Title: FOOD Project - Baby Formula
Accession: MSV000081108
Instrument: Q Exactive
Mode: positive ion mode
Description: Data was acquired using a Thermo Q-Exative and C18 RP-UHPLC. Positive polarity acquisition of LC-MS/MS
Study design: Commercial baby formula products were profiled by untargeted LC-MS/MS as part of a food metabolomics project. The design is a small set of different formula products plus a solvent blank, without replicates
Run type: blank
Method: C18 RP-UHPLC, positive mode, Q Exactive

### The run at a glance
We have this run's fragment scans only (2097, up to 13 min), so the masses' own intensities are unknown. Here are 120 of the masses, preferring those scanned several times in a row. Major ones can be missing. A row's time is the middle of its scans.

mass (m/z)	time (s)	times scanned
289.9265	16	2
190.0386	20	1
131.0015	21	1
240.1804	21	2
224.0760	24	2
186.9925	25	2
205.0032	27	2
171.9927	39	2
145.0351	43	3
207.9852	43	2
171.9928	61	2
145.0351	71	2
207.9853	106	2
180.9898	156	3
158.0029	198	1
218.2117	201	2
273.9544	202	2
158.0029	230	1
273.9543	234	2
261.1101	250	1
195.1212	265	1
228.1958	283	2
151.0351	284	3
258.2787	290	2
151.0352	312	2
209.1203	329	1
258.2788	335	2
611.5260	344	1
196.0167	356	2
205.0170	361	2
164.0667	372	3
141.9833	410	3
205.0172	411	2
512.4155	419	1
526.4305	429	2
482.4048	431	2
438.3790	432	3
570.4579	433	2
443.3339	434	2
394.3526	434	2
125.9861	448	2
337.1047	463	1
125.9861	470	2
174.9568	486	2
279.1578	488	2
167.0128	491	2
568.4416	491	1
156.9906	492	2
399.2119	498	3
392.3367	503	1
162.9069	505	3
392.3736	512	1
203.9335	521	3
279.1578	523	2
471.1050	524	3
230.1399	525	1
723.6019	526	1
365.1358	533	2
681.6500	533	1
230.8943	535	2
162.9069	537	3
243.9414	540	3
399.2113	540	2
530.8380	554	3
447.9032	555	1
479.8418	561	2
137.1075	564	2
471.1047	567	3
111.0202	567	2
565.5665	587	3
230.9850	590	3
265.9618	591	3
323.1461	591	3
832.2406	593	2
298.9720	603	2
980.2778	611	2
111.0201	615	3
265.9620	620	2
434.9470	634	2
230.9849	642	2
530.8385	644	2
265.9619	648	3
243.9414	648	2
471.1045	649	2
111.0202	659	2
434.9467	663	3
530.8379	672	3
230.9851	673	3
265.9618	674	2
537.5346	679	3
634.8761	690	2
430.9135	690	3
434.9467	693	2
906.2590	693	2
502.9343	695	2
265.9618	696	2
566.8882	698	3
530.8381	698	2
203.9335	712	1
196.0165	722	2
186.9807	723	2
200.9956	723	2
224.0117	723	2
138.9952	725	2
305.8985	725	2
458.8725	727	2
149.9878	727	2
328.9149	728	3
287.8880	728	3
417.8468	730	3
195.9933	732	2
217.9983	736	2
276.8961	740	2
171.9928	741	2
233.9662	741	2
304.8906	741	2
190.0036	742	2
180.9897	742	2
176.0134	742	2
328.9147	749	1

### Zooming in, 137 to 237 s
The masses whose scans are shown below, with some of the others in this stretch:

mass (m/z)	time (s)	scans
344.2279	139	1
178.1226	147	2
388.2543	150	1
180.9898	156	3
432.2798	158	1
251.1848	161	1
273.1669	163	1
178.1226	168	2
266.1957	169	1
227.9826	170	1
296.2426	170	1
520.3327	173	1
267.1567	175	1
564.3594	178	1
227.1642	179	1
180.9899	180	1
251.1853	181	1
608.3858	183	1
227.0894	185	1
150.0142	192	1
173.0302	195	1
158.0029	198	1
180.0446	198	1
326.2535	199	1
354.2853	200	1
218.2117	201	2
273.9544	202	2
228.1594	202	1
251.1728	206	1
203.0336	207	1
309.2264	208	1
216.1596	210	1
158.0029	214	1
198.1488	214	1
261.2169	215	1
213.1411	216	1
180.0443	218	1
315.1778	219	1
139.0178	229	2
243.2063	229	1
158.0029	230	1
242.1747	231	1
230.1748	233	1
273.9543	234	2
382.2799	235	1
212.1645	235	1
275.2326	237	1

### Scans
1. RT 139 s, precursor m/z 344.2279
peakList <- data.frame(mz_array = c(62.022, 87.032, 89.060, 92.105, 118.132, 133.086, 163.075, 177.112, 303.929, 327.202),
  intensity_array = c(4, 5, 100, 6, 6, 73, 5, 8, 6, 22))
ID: [M+NH4]+ of C14H30O8: heptaethylene glycol, OCCOCCOCCOCCOCCOCCOCCO, or an isomer much like it. Class: Organooxygen compounds.
Fragment ions:
89.060 C4H9O2+
133.086 C6H13O3+
163.075 C10H11O2+
177.112 C8H17O4+
327.202 C14H31O8+ (NH3 lost)
Candidates for C14H30O8 [M+NH4]+, with the chance of each:
heptaethylene glycol, OCCOCCOCCOCCOCCOCCOCCO 47%
not listed 53%

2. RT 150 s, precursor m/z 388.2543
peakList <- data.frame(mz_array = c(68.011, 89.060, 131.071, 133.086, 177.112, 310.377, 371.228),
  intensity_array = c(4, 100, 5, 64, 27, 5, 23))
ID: Octaethylene glycol, OCCOCCOCCOCCOCCOCCOCCOCCO; C16H34O9, [M+NH4]+. No standard was run.
Fragment ions:
89.060 C4H9O2+ from *CCOCCO
131.071 C6H11O3+
133.086 C6H13O3+ from *CCOCCOCCO
177.112 C8H17O4+ from *CCOCCOCCOCCO
371.228 C16H35O9+ (NH3 lost)
Candidates for C16H34O9 [M+NH4]+, with the chance of each:
Octaethylene glycol, OCCOCCOCCOCCOCCOCCOCCOCCO 90%
not listed 10%

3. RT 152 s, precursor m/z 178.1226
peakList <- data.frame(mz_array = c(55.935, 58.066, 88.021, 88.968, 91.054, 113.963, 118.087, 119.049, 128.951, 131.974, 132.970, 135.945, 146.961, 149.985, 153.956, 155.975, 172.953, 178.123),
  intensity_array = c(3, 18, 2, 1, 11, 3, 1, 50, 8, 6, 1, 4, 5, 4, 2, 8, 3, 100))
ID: Composition C11H16NO+; not identified further.
Fragment ions:
58.066 C3H8N+ (C8H8O lost)
91.054 C7H7+ (C4H9NO lost)
119.049 C8H7O+ (C3H9N lost)
178.123 C11H16NO+ (precursor)
Candidates for C11H16NO [M]+, with the chance of each:
(2-formylphenyl)methyl-trimethylazanium, C[N+](C)(C)Cc1ccccc1C=O 28%
trimethyl(phenacyl)azanium, C[N+](C)(C)CC(=O)c1ccccc1 17%
(3-formylphenyl)methyl-trimethylazanium, C[N+](C)(C)Cc1cccc(C=O)c1 11%
(4-formylphenyl)methyl-trimethylazanium, C[N+](C)(C)Cc1ccc(C=O)cc1 7%
not listed 37%

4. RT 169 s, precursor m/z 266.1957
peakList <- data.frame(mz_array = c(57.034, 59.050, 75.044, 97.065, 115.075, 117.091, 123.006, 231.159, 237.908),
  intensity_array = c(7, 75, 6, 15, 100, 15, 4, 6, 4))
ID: Ion C12H28NO5+, likely [M+NH4]+ of C12H24O5; structure open.
Fragment ions:
57.034 C3H5O+
59.050 C3H7O+
75.044 C3H7O2+ (C9H21NO3 lost)
97.065 C6H9O+
115.075 C6H11O2+
117.091 C6H13O2+ (C6H15NO3 lost)
231.159 C12H23O4+ (H2O + NH3 lost)

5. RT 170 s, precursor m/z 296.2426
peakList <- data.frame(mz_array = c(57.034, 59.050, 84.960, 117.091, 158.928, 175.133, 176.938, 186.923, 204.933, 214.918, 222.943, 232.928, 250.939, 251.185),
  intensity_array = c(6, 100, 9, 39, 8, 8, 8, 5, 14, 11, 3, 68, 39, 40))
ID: Tentatively CCOCC(C)OCC(C)OCC(C)OCC(C)O or a related isomer (C14H30O5, [M+NH4]+).
Fragment ions:
57.034 C3H5O+
59.050 C3H7O+
117.091 C6H13O2+
251.185 C12H27O5+ (C2H7N lost)
Candidates for C14H30O5 [M+NH4]+, with the chance of each:
CCOCC(C)OCC(C)OCC(C)OCC(C)O 39%
2-[2-[2-(2-ethoxypropoxy)propoxy]propoxy]propan-1-ol, CCOC(C)COC(C)COC(C)COC(C)CO 23%
not listed 38%

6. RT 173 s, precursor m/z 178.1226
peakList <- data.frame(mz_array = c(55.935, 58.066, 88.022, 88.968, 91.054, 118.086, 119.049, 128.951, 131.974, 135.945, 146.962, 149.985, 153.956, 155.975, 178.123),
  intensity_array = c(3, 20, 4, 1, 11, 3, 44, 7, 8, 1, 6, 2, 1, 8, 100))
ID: Composition C11H16NO+; not identified further.
Fragment ions:
58.066 C3H8N+ (C8H8O lost)
91.054 C7H7+ (C4H9NO lost)
119.049 C8H7O+ (C3H9N lost)
178.123 C11H16NO+ (precursor)
Candidates for C11H16NO [M]+, with the chance of each:
(2-formylphenyl)methyl-trimethylazanium, C[N+](C)(C)Cc1ccccc1C=O 28%
trimethyl(phenacyl)azanium, C[N+](C)(C)CC(=O)c1ccccc1 17%
(3-formylphenyl)methyl-trimethylazanium, C[N+](C)(C)Cc1cccc(C=O)c1 11%
(4-formylphenyl)methyl-trimethylazanium, C[N+](C)(C)Cc1ccc(C=O)cc1 7%
not listed 37%

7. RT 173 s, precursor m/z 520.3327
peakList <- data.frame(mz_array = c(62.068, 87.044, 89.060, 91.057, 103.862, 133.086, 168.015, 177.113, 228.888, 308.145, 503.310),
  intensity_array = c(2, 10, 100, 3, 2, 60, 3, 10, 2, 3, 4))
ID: Level 2: undecaethylene glycol | C22H46O12 | [M+NH4]+ | OCCOCCOCCOCCOCCOCCOCCOCCOCCOCCOCCO. Compound class: Organic oxygen compounds > Organooxygen compounds.
Fragment ions:
87.044 C4H7O2+
89.060 C4H9O2+ from *CCOCCO
133.086 C6H13O3+ from *CCOCCOCCO
177.113 C8H17O4+ from *CCOCCOCCOCCO
503.310 C22H47O12+ (NH3 lost)

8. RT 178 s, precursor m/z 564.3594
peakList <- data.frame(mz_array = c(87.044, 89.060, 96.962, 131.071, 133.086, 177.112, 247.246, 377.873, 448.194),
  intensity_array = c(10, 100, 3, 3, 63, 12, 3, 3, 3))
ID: [M+NH4]+ of C24H50O13. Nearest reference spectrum dodecaethylene glycol, C(COCCOCCOCCOCCOCCOCCOCCOCCOCCOCCO)OCCO; the fit is partial, so an isomer is as likely.
Fragment ions:
87.044 C4H7O2+
89.060 C4H9O2+
131.071 C6H11O3+
133.086 C6H13O3+
177.112 C8H17O4+

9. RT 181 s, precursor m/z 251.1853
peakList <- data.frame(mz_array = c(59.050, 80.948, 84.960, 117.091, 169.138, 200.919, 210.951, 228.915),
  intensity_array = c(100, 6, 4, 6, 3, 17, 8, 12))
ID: Tentatively Tetrapropylene glycol, CC(O)COC(C)COC(C)COC(C)CO (C12H26O5, [M+H]+).
Fragment ions:
59.050 C3H7O+ (C9H20O4 lost)
117.091 C6H13O2+ (C6H14O3 lost)
Candidates for C12H26O5 [M+H]+, with the chance of each:
Tetrapropylene glycol, CC(O)COC(C)COC(C)COC(C)CO 62%
CC(O)COC(C)COCC(C)OCC(C)O 5%
not listed 33%

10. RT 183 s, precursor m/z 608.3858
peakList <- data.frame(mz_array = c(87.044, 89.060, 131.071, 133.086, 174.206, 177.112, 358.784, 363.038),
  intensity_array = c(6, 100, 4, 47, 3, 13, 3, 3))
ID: HO-PEG13-OH, OCCOCCOCCOCCOCCOCCOCCOCCOCCOCCOCCOCCOCCO; C26H54O14, [M+NH4]+. No standard was run. Class: Organooxygen compounds.
Fragment ions:
87.044 C4H7O2+
89.060 C4H9O2+ from *CCOCCO
133.086 C6H13O3+ from *CCOCCOCCO
177.112 C8H17O4+ from *CCOCCOCCOCCO
Candidates for C26H54O14 [M+NH4]+, with the chance of each:
HO-PEG13-OH, OCCOCCOCCOCCOCCOCCOCCOCCOCCOCCOCCOCCOCCO 97%
not listed 3%

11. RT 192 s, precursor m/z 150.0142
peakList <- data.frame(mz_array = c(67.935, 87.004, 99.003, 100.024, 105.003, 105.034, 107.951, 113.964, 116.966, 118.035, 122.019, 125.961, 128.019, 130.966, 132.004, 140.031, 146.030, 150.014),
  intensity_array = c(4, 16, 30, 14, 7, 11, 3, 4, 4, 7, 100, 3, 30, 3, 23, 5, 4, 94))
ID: Neutral losses: H2O to 132.004, CO to 122.019. Formula: undetermined. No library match.

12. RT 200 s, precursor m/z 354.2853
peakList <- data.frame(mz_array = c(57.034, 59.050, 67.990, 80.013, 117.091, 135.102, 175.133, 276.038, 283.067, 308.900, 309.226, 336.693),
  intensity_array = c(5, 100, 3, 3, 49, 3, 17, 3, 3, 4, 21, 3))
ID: Ion C17H40NO6+, likely [M+NH4]+ of C17H36O6; structure open.
Fragment ions:
57.034 C3H5O+
59.050 C3H7O+
117.091 C6H13O2+
175.133 C9H19O3+
309.226 C15H33O6+ (C2H7N lost)
Candidates for C17H36O6 [M+NH4]+, with the chance of each:
CCOCC(C)OCC(C)OCC(C)OCC(C)OCC(C)O 46%
CCOC(C)COC(C)COC(C)COC(C)COC(C)CO 29%
not listed 25%

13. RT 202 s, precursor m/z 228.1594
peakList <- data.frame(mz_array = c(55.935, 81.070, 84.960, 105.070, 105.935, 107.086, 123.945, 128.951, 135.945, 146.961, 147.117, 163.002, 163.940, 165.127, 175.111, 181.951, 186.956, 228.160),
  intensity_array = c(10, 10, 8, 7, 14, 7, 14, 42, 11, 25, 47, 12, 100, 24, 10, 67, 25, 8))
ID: Formula: undetermined. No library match.

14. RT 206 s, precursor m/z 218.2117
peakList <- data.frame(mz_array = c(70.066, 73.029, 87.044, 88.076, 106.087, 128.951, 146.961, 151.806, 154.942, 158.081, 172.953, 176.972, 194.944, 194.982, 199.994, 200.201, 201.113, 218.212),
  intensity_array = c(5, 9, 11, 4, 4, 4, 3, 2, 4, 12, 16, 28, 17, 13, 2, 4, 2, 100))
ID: Neutral losses: H2O to 200.201. Formula: undetermined. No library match.

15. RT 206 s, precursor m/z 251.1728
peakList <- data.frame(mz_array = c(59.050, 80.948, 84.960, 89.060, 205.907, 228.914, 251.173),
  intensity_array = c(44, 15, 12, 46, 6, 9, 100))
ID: Composition C12H24N2NaO2+; not identified further. This ion alone may not settle the call.
Fragment ions:
59.050 C3H7O+ (C9H17N2NaO lost)
251.173 C12H24N2NaO2+ (precursor)

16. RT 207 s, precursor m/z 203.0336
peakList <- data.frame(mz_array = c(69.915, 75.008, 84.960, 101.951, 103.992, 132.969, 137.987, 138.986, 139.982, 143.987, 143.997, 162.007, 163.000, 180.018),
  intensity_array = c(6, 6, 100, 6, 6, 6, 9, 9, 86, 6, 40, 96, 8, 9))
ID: Probably not a sample metabolite as such: calcium adduct ion, CaC5H11N2O4+.

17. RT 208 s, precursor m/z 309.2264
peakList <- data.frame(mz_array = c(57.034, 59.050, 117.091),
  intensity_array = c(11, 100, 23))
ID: Ion C15H33O6+, likely [M+H]+ of C15H32O6; structure open. Class: Organooxygen compounds.
Fragment ions:
57.034 C3H5O+
59.050 C3H7O+
117.091 C6H13O2+ (C9H20O4 lost)
Candidates for C15H32O6 [M+H]+, with the chance of each:
PPG (5), CC(O)COC(C)COC(C)COC(C)COC(C)CO 28%
CC(O)COCC(C)OC(C)COCC(C)OC(C)CO 8%
CC(O)COC(C)COCC(C)OCC(C)OCC(C)O 4%
OCCCOCCCOCCCOCCCOCCCO 3%
not listed 57%

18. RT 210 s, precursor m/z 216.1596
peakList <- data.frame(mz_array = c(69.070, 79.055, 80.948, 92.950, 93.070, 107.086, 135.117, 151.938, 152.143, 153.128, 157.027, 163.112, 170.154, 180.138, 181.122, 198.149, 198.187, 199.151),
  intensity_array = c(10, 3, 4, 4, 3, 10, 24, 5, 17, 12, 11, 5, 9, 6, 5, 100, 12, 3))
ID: Ion C11H22NO3+, likely [M+H]+ of C11H21NO3; structure open.
Fragment ions:
69.070 C5H9+ (C6H13NO3 lost)
107.086 C8H11+
135.117 C10H15+
152.143 C10H18N+ (CH2O2 + H2O lost)
153.128 C10H17O+ (CH5NO2 lost)
163.112 C11H15O+ (2 H2O + NH3 lost)
170.154 C10H20NO+ (CH2O2 lost)
180.138 C11H18NO+ (2 H2O lost)
181.122 C11H17O2+ (H2O + NH3 lost)
198.149 C11H20NO2+ (H2O lost)

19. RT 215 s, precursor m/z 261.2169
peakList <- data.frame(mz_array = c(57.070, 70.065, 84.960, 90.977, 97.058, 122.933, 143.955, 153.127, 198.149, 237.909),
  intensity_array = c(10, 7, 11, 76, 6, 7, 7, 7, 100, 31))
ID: Formula: undetermined. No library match.

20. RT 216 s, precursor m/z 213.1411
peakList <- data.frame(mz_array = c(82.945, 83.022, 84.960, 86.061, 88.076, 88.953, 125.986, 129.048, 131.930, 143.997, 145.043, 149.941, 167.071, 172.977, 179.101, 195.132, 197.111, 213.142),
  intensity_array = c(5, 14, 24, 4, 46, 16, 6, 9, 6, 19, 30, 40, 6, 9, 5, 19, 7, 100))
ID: Neutral losses: H2O to 195.132. Formula: undetermined. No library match.

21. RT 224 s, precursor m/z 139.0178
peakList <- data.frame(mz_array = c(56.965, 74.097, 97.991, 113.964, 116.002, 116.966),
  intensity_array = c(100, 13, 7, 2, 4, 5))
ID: Likely inorganic or metal-containing ion.

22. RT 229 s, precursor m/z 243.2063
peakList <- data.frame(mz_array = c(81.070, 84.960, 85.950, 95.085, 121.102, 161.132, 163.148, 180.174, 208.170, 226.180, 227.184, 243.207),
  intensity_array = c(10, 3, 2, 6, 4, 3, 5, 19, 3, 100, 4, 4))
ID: Ion C13H27N2O2+, likely [M+H]+ of C13H26N2O2; structure open. Class: Fatty Acyls.
Fragment ions:
81.070 C6H9+ (C7H18N2O2 lost)
95.085 C7H11+ (C6H16N2O2 lost)
163.148 C12H19+
180.174 C12H22N+ (CH5NO2 lost)
226.180 C13H24NO2+ (NH3 lost)
243.207 C13H27N2O2+ (precursor)
Candidates for C13H26N2O2 [M+H]+, with the chance of each:
tridecanediamide, NC(=O)CCCCCCCCCCCC(N)=O 39%
not listed 61%

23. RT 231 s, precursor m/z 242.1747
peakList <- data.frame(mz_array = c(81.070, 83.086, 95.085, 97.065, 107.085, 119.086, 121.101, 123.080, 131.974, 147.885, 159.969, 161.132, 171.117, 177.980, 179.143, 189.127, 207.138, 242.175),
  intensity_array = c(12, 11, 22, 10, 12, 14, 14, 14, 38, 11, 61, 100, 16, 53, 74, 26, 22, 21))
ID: Neutral losses: H2O + NH3 to 207.138. Formula: undetermined. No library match.

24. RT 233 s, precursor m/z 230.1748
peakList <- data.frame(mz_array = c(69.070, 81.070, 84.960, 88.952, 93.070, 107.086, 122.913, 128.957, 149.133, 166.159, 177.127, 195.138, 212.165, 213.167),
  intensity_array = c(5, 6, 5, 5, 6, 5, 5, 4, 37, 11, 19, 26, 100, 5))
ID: Composition C12H24NO3+; not identified further.
Fragment ions:
69.070 C5H9+ (C7H15NO3 lost)
81.070 C6H9+ (C6H15NO3 lost)
93.070 C7H9+
107.086 C8H11+
149.133 C11H17+
166.159 C11H20N+ (CH2O2 + H2O lost)
177.127 C12H17O+ (2 H2O + NH3 lost)
195.138 C12H19O2+ (H2O + NH3 lost)
212.165 C12H22NO2+ (H2O lost)

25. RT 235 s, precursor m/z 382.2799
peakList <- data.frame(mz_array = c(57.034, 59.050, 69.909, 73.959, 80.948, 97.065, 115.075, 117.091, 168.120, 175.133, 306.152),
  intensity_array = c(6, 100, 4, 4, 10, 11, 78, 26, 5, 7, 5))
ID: Ion C18H40NO7+, likely [M+NH4]+ of C18H36O7; structure open. Class: Organooxygen compounds.
Fragment ions:
57.034 C3H5O+
59.050 C3H7O+
97.065 C6H9O+
115.075 C6H11O2+
117.091 C6H13O2+
175.133 C9H19O3+

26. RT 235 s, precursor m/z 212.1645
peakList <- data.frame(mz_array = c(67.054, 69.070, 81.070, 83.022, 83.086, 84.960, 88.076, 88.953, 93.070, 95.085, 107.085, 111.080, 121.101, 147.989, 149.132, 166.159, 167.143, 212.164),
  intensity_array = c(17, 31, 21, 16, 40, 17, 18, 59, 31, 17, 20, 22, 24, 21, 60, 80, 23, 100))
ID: Composition C12H22NO2+; not identified further.
Fragment ions:
67.054 C5H7+ (C7H15NO2 lost)
69.070 C5H9+ (C7H13NO2 lost)
81.070 C6H9+ (C6H13NO2 lost)
83.086 C6H11+ (C6H11NO2 lost)
88.076 C4H10NO+ (C8H12O lost)
93.070 C7H9+ (C5H13NO2 lost)
95.085 C7H11+ (C5H11NO2 lost)
107.085 C8H11+ (C4H11NO2 lost)
111.080 C7H11O+ (C5H11NO lost)
121.101 C9H13+ (C3H9NO2 lost)
149.132 C11H17+ (CH5NO2 lost)
166.159 C11H20N+ (CH2O2 lost)
167.143 C11H19O+ (CH3NO lost)
212.164 C12H22NO2+ (precursor)
Candidates, with the chance of each:
azacyclotridecane-2,13-dione, O=C1CCCCCCCCCCC(=O)N1 as [M+H]+ 16%
12-amino-12-oxododecanoic acid, NC(=O)CCCCCCCCCCC(=O)O as [M+H-H2O]+ (in silico) 9%
not listed 75%

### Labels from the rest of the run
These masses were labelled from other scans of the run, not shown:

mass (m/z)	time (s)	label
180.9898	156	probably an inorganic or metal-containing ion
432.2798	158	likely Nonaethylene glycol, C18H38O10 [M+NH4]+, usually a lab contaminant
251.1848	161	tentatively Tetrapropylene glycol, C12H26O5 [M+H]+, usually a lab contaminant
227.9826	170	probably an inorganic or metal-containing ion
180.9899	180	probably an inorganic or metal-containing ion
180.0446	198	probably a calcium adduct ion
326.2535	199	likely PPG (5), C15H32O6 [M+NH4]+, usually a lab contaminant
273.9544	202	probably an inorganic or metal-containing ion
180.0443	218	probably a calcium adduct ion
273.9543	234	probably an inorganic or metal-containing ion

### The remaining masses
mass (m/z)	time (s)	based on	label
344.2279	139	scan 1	heptaethylene glycol or an isomer, C14H30O8 [M+NH4]+, usually a lab contaminant
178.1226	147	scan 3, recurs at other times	C11H16NO+ (perhaps background, or a peak's tail)
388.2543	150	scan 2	Octaethylene glycol, C16H34O9 [M+NH4]+, usually a lab contaminant
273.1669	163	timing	probably [M+Na]+ of the molecule that gives 251.1848 (tentatively Tetrapropylene glycol), usually a lab contaminant
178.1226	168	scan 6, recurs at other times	C11H16NO+ (perhaps background, or a peak's tail)
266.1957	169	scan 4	probably C12H24O5 [M+NH4]+
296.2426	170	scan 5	tentatively CCOCC(C)OCC(C)OCC(C)OCC(C)O or an isomer, C14H30O5 [M+NH4]+, usually a lab contaminant
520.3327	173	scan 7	putatively undecaethylene glycol, C22H46O12 [M+NH4]+, usually a lab contaminant
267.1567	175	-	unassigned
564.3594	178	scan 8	tentatively dodecaethylene glycol or an isomer, C24H50O13 [M+NH4]+, usually a lab contaminant
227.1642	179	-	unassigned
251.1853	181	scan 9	tentatively Tetrapropylene glycol, C12H26O5 [M+H]+, usually a lab contaminant
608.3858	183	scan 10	HO-PEG13-OH, C26H54O14 [M+NH4]+, usually a lab contaminant
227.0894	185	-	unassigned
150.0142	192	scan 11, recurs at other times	unassigned (perhaps background, or a peak's tail)
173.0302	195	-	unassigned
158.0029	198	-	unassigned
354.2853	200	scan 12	probably C17H36O6 [M+NH4]+
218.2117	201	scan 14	unassigned
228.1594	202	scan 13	unassigned
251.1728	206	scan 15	probably C12H24N2NaO2+
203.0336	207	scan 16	probably a calcium adduct ion
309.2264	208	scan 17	probably C15H32O6 [M+H]+
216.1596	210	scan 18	probably C11H21NO3 [M+H]+
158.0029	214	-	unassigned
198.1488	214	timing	probably [M+H-H2O]+ of the molecule that gives 216.1596 (C11H21NO3)
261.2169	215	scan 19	unassigned
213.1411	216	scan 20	unassigned
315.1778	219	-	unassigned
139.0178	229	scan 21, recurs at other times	probably an inorganic or metal-containing ion (perhaps background, or a peak's tail)
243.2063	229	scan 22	probably C13H26N2O2 [M+H]+
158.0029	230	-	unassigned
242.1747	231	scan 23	unassigned
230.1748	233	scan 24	C12H24NO3+
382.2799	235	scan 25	probably C18H36O7 [M+NH4]+
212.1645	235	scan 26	C12H22NO2+
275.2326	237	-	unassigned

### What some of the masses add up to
- At 161 s, 2 masses probably come from one molecule, tentatively Tetrapropylene glycol (C12H26O5), usually a lab contaminant: 251.1848 [M+H]+ and 273.1669 [M+Na]+.
- At 210 s, 2 masses probably come from one molecule, C11H21NO3: 216.1596 [M+H]+ and 198.1488 [M+H-H2O]+.